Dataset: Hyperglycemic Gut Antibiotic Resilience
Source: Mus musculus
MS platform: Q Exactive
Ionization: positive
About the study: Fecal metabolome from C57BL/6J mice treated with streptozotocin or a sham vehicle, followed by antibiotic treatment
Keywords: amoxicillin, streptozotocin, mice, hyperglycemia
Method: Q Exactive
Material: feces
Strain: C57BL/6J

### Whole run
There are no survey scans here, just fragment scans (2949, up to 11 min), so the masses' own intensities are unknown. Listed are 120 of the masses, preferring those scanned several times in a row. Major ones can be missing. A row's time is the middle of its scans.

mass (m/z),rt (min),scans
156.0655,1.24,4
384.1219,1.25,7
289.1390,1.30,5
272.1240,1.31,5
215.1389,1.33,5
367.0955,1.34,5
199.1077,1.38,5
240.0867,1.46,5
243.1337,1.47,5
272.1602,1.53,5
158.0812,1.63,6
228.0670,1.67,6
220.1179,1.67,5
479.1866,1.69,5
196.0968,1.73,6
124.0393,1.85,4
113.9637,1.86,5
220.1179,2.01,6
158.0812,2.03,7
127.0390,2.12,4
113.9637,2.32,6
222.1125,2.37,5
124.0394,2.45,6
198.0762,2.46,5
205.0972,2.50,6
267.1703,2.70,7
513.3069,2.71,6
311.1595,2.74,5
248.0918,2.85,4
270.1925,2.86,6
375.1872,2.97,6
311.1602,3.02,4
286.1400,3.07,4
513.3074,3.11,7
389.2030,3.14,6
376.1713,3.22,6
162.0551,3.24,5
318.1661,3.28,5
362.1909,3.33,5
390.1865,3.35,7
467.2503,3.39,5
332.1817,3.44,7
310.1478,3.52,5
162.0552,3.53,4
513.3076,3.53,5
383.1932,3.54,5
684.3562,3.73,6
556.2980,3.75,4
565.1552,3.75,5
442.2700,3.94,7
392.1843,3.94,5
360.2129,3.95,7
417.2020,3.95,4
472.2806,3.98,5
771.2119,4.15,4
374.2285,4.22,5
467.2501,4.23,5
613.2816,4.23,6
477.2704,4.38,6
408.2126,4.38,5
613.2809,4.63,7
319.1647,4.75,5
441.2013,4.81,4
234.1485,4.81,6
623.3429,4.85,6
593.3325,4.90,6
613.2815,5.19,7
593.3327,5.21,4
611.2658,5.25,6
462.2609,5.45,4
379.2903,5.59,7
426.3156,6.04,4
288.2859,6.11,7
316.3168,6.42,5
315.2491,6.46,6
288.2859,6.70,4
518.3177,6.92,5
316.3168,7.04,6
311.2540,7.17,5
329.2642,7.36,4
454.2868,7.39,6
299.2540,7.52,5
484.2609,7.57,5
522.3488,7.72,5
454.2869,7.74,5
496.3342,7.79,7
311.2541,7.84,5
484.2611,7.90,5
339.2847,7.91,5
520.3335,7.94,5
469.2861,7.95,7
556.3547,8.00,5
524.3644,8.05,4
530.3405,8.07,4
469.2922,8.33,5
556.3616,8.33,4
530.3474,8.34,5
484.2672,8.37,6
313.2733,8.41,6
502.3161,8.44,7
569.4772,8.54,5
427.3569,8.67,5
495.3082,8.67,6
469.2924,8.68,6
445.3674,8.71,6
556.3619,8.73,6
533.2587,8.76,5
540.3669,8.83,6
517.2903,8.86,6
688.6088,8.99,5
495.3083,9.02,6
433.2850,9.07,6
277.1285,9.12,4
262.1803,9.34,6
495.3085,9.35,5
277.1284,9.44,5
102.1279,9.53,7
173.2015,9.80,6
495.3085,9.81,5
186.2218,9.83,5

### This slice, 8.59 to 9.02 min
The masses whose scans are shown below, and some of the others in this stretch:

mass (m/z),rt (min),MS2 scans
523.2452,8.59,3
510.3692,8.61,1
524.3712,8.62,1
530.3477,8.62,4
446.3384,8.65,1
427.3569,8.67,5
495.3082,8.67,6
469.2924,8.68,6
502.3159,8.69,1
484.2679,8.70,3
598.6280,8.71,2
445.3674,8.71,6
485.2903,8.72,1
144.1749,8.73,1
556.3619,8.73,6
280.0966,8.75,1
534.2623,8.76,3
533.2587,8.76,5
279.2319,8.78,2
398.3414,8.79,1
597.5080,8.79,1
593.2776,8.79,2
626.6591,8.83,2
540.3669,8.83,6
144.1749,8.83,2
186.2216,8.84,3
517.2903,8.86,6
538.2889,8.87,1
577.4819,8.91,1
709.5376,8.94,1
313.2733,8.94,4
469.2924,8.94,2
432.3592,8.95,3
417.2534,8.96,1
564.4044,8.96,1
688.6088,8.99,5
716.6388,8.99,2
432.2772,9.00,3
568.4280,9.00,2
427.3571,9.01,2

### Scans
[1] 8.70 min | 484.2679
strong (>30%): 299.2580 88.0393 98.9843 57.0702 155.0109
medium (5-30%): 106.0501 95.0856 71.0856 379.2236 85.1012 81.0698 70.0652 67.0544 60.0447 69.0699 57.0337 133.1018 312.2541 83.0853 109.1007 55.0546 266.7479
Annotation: A weak lead: LPS 15:0, C21H42NO9P, [M+H]+. Estimated probability 0.60.
Fragment ions: m/z 55.0546 C4H7+; m/z 57.0337 C3H5O+; m/z 57.0702 C4H9+; m/z 60.0447 C2H6NO+; m/z 67.0544 C5H7+; m/z 69.0699 C5H9+; m/z 70.0652 C4H8N+; m/z 71.0856 C5H11+; m/z 81.0698 C6H9+; m/z 83.0853 C6H11+; m/z 85.1012 C6H13+; m/z 88.0393 C3H6NO2+; m/z 95.0856 C7H11+; m/z 98.9843 H4O4P+; m/z 106.0501 C3H8NO3+; m/z 109.1007 C8H13+; m/z 133.1018 C10H13+; m/z 155.0109 C3H8O5P+; m/z 299.2580 C18H35O3+ loss of C3H8NO6P; m/z 312.2541 C18H34NO3+ loss of C3H9O6P; m/z 379.2236 C18H36O6P+ loss of C3H7NO3

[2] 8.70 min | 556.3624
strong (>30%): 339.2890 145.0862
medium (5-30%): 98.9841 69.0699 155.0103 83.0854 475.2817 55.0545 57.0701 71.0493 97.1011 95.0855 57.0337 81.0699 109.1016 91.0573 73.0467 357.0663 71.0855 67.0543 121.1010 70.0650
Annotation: Probably LPG 20:1, C26H51O9P, as [M+NH4]+. Estimated probability 0.76.
Fragment ions: m/z 55.0545 C4H7+; m/z 57.0337 C3H5O+; m/z 57.0701 C4H9+; m/z 67.0543 C5H7+; m/z 69.0699 C5H9+; m/z 71.0493 C4H7O+; m/z 71.0855 C5H11+; m/z 81.0699 C6H9+; m/z 83.0854 C6H11+; m/z 95.0855 C7H11+; m/z 97.1011 C7H13+; m/z 98.9841 H4O4P+; m/z 109.1016 C8H13+; m/z 121.1010 C9H13+; m/z 145.0862 C7H13O3+; m/z 155.0103 C3H8O5P+; m/z 339.2890 C21H39O3+; m/z 475.2817 C24H44O7P+

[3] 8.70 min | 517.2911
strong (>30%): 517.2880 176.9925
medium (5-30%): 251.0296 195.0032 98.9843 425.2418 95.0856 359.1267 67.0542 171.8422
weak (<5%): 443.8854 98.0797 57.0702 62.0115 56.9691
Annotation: A weak lead: LPG O-18:2, C24H47O8P, [M+Na]+. Estimated probability 0.63.
Fragment ions: m/z 57.0702 C4H9+; m/z 67.0542 C5H7+; m/z 95.0856 C7H11+; m/z 176.9925 C3H7NaO5P+; m/z 195.0032 C3H9NaO6P+; m/z 251.0296 C6H13NaO7P+; m/z 425.2418 C21H39NaO5P+ loss of C3H8O3; m/z 517.2880 precursor

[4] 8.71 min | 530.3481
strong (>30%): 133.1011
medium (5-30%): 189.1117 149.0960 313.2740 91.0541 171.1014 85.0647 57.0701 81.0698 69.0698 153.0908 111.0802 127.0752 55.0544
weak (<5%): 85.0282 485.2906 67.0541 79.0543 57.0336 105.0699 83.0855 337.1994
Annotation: Likely formula C31H44O6 ([M+NH4]+, ion C31H48NO6+). Estimated probability 0.89.
Fragment ions: m/z 55.0544 C4H7+; m/z 57.0336 C3H5O+; m/z 57.0701 C4H9+; m/z 67.0541 C5H7+; m/z 69.0698 C5H9+; m/z 79.0543 C6H7+; m/z 81.0698 C6H9+; m/z 85.0282 C4H5O2+; m/z 85.0647 C5H9O+; m/z 91.0541 C7H7+; m/z 111.0802 C7H11O+; m/z 127.0752 C7H11O2+; m/z 133.1011 C10H13+; m/z 149.0960 C10H13O+; m/z 153.0908 C9H13O2+; m/z 171.1014 C9H15O3+; m/z 189.1117 C9H17O4+; m/z 313.2740 C19H37O3+; m/z 485.2906 C29H41O6+ loss of C2H7N

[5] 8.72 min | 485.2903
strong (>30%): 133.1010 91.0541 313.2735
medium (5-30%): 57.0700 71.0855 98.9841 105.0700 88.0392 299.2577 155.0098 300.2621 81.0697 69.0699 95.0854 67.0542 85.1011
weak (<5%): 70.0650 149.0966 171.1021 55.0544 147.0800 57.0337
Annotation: A weak lead: LPG 16:0, C22H45O9P, [M+H]+. Estimated probability 0.63.
Fragment ions: m/z 55.0544 C4H7+; m/z 57.0700 C4H9+; m/z 67.0542 C5H7+; m/z 69.0699 C5H9+; m/z 71.0855 C5H11+; m/z 81.0697 C6H9+; m/z 85.1011 C6H13+; m/z 91.0541 C7H7+; m/z 95.0854 C7H11+; m/z 98.9841 H4O4P+; m/z 105.0700 C8H9+; m/z 133.1010 C10H13+; m/z 149.0966 C10H13O+; m/z 155.0098 C3H8O5P+; m/z 171.1021 C9H15O3+; m/z 299.2577 C18H35O3+ loss of C4H11O6P; m/z 313.2735 C19H37O3+ loss of C3H9O6P

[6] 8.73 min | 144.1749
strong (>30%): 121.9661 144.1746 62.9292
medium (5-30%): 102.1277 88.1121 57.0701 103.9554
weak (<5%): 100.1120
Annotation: Best ion formula, uncertain: C9H22N+. Much of the strong signal is not assigned to this ion.

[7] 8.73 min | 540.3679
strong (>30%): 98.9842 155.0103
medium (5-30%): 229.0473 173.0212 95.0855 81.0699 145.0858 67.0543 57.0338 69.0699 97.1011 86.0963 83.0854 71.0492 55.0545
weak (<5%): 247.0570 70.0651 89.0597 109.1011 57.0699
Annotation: Best ion formula, uncertain: C33H50NO5+. This spectrum alone may not be enough to confirm it. Much of the strong signal is not assigned to this ion.

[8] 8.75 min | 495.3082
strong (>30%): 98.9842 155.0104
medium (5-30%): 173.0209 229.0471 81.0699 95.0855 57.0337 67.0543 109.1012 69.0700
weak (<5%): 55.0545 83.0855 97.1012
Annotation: Likely formula C24H47O8P ([M+H]+, ion C24H48O8P+). Estimated probability 0.99. Class: Glycerophospholipids.
Fragment ions: m/z 55.0545 C4H7+; m/z 57.0337 C3H5O+; m/z 67.0543 C5H7+; m/z 69.0700 C5H9+; m/z 81.0699 C6H9+; m/z 83.0855 C6H11+; m/z 95.0855 C7H11+; m/z 98.9842 H4O4P+; m/z 109.1012 C8H13+; m/z 155.0104 C3H8O5P+; m/z 173.0209 C3H10O6P+; m/z 229.0471 C6H14O7P+

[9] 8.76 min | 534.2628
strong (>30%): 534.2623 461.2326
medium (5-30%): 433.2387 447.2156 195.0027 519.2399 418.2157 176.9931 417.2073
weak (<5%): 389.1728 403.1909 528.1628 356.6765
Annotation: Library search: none. Candidate ion formulas, none certain: C27H40N3O6S+ 0.13.

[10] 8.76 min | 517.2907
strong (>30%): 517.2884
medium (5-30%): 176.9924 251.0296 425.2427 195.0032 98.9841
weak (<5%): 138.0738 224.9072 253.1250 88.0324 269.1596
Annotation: A weak lead: LPG O-18:2, C24H47O8P, [M+Na]+. Estimated probability 0.63.
Fragment ions: m/z 176.9924 C3H7NaO5P+; m/z 195.0032 C3H9NaO6P+; m/z 251.0296 C6H13NaO7P+; m/z 517.2884 precursor

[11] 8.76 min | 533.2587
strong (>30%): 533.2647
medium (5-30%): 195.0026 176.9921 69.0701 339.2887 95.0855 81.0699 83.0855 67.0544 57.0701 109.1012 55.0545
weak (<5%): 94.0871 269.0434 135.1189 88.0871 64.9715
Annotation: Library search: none. Formula: undetermined. Small ions: 109.1012 C8H13+, 95.0855 C7H11+, 88.0871 C3H10N3+, 83.0855 C6H11+, 81.0699 C6H9+, 69.0701 C5H9+, 67.0544 C5H7+, 57.0701 C4H9+, 55.0545 C4H7+.

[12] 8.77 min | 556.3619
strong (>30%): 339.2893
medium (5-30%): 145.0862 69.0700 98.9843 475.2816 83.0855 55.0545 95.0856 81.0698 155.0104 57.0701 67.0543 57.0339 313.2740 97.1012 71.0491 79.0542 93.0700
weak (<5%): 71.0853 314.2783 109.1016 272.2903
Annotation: Probably LPG 20:1, C26H51O9P, as [M+NH4]+. Estimated probability 0.77.
Fragment ions: m/z 55.0545 C4H7+; m/z 57.0339 C3H5O+; m/z 57.0701 C4H9+; m/z 67.0543 C5H7+; m/z 69.0700 C5H9+; m/z 71.0491 C4H7O+; m/z 71.0853 C5H11+; m/z 79.0542 C6H7+; m/z 81.0698 C6H9+; m/z 83.0855 C6H11+; m/z 93.0700 C7H9+; m/z 95.0856 C7H11+; m/z 97.1012 C7H13+; m/z 98.9843 H4O4P+; m/z 109.1016 C8H13+; m/z 145.0862 C7H13O3+; m/z 155.0104 C3H8O5P+; m/z 313.2740 C19H37O3+; m/z 339.2893 C21H39O3+; m/z 475.2816 C24H44O7P+

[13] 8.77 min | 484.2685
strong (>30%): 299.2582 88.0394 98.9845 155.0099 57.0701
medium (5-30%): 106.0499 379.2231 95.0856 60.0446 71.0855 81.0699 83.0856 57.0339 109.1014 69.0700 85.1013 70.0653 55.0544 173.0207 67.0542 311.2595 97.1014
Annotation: A weak lead: LPS 15:0, C21H42NO9P, [M+H]+. Estimated probability 0.60.
Fragment ions: m/z 55.0544 C4H7+; m/z 57.0339 C3H5O+; m/z 57.0701 C4H9+; m/z 60.0446 C2H6NO+; m/z 67.0542 C5H7+; m/z 69.0700 C5H9+; m/z 70.0653 C4H8N+; m/z 71.0855 C5H11+; m/z 81.0699 C6H9+; m/z 83.0856 C6H11+; m/z 85.1013 C6H13+; m/z 88.0394 C3H6NO2+; m/z 95.0856 C7H11+; m/z 97.1014 C7H13+; m/z 98.9845 H4O4P+; m/z 106.0499 C3H8NO3+; m/z 109.1014 C8H13+; m/z 155.0099 C3H8O5P+; m/z 173.0207 C3H10O6P+; m/z 299.2582 C18H35O3+ loss of C3H8NO6P; m/z 379.2231 C18H36O6P+ loss of C3H7NO3

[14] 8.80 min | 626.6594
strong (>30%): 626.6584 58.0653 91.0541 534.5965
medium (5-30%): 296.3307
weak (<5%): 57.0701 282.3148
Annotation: Tentatively benzyl-methyl-dioctadecylazanium, CCCCCCCCCCCCCCCCCC[N+](C)(CCCCCCCCCCCCCCCCCC)Cc1ccccc1 or a related isomer (C44H84N, [M]+). Estimated probability 0.67.
Fragment ions: m/z 57.0701 C4H9+; m/z 58.0653 C3H8N+; m/z 91.0541 C7H7+; m/z 282.3148 C19H40N+; m/z 296.3307 C20H42N+; m/z 534.5965 C37H76N+ loss of C7H8; m/z 626.6584 precursor

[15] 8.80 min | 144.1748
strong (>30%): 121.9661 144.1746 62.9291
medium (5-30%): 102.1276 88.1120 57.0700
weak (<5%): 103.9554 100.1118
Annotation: Best ion formula, uncertain: C9H22N+. Much of the strong signal is not assigned to this ion.

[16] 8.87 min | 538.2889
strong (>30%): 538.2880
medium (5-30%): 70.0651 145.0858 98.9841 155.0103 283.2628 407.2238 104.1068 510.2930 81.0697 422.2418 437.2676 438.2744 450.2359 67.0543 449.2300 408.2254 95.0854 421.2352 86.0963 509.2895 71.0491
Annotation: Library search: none. Candidate ion formulas, none certain: C26H46NNaO7P+ 0.10. Neutral losses: CO to 510.2930. Small ions: 145.0858 C7H13O3+, 104.1068 C5H14NO+, 95.0854 C7H11+, 86.0963 C5H12N+, 81.0697 C6H9+, 71.0491 C4H7O+, 70.0651 C4H8N+, 67.0543 C5H7+.

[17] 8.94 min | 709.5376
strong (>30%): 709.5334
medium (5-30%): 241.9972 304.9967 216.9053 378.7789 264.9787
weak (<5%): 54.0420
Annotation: Best ion formula, uncertain: C40H78KO7+. Another ion of the same compound would help confirm this.

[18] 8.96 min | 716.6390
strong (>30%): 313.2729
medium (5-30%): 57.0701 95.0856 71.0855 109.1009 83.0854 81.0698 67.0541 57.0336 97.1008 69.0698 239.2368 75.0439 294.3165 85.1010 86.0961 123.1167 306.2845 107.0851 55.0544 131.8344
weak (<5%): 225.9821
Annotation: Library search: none. Candidate ion formulas, none certain: C42H86NO7+ 0.87. Under C42H86NO7+: fragments: 313.2729 C19H37O3+, 294.3165 C20H40N+, 239.2368 C16H31O+, 123.1167 C9H15+, 109.1009 C8H13+, 107.0851 C8H11+, 97.1008 C7H13+, 95.0856 C7H11+, 86.0961 C5H12N+, 85.1010 C6H13+, 83.0854 C6H11+, 81.0698 C6H9+, 75.0439 C3H7O2+, 71.0855 C5H11+, 69.0698 C5H9+, 67.0541 C5H7+, 57.0701 C4H9+, 57.0336 C3H5O+, 55.0544 C4H7+.

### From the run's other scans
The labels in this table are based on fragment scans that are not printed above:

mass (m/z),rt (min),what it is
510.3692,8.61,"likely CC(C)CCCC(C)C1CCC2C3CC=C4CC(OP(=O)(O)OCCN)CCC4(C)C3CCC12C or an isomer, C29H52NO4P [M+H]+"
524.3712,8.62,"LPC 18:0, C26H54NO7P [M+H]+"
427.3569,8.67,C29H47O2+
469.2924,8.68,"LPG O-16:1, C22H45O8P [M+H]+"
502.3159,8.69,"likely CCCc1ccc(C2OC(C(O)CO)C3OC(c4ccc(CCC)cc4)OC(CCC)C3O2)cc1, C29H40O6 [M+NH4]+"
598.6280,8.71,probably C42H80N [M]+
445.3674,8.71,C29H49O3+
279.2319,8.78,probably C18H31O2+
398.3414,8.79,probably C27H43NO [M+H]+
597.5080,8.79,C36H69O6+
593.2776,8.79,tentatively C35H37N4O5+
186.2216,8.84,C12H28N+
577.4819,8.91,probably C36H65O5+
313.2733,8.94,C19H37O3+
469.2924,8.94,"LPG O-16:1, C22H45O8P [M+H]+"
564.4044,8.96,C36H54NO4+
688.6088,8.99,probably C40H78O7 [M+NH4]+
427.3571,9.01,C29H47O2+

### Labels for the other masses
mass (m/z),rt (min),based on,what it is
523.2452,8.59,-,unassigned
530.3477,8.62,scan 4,probably C31H44O6 [M+NH4]+
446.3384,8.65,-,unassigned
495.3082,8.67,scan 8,probably C24H47O8P [M+H]+
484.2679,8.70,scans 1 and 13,"tentatively LPS 15:0, C21H42NO9P [M+H]+"
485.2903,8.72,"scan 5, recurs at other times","tentatively LPG 16:0, C22H45O9P [M+H]+ (perhaps background, or a peak's tail)"
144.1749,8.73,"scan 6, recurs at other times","tentatively C9H22N+ (the spectrum may be mixed) (perhaps background, or a peak's tail)"
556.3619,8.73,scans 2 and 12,"likely LPG 20:1, C26H51O9P [M+NH4]+"
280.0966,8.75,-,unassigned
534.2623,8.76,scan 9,unassigned
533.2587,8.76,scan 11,unassigned
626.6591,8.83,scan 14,"tentatively benzyl-methyl-dioctadecylazanium or an isomer, C44H84N [M]+, usually a lab contaminant"
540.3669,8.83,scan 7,tentatively C33H50NO5+ (the spectrum may be mixed)
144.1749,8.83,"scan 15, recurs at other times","tentatively C9H22N+ (the spectrum may be mixed) (perhaps background, or a peak's tail)"
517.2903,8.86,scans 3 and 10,"tentatively LPG O-18:2, C24H47O8P [M+Na]+"
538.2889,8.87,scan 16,unassigned
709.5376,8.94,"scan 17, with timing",probably [M+K]+ of the molecule that gives 688.6088 (C40H78O7)
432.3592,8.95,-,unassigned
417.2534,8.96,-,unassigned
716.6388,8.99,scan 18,unassigned
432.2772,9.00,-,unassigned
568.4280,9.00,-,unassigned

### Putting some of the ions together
- At 8.99 min, 2 masses probably come from one molecule, C40H78O7: 688.6088 [M+NH4]+ and 709.5376 [M+K]+.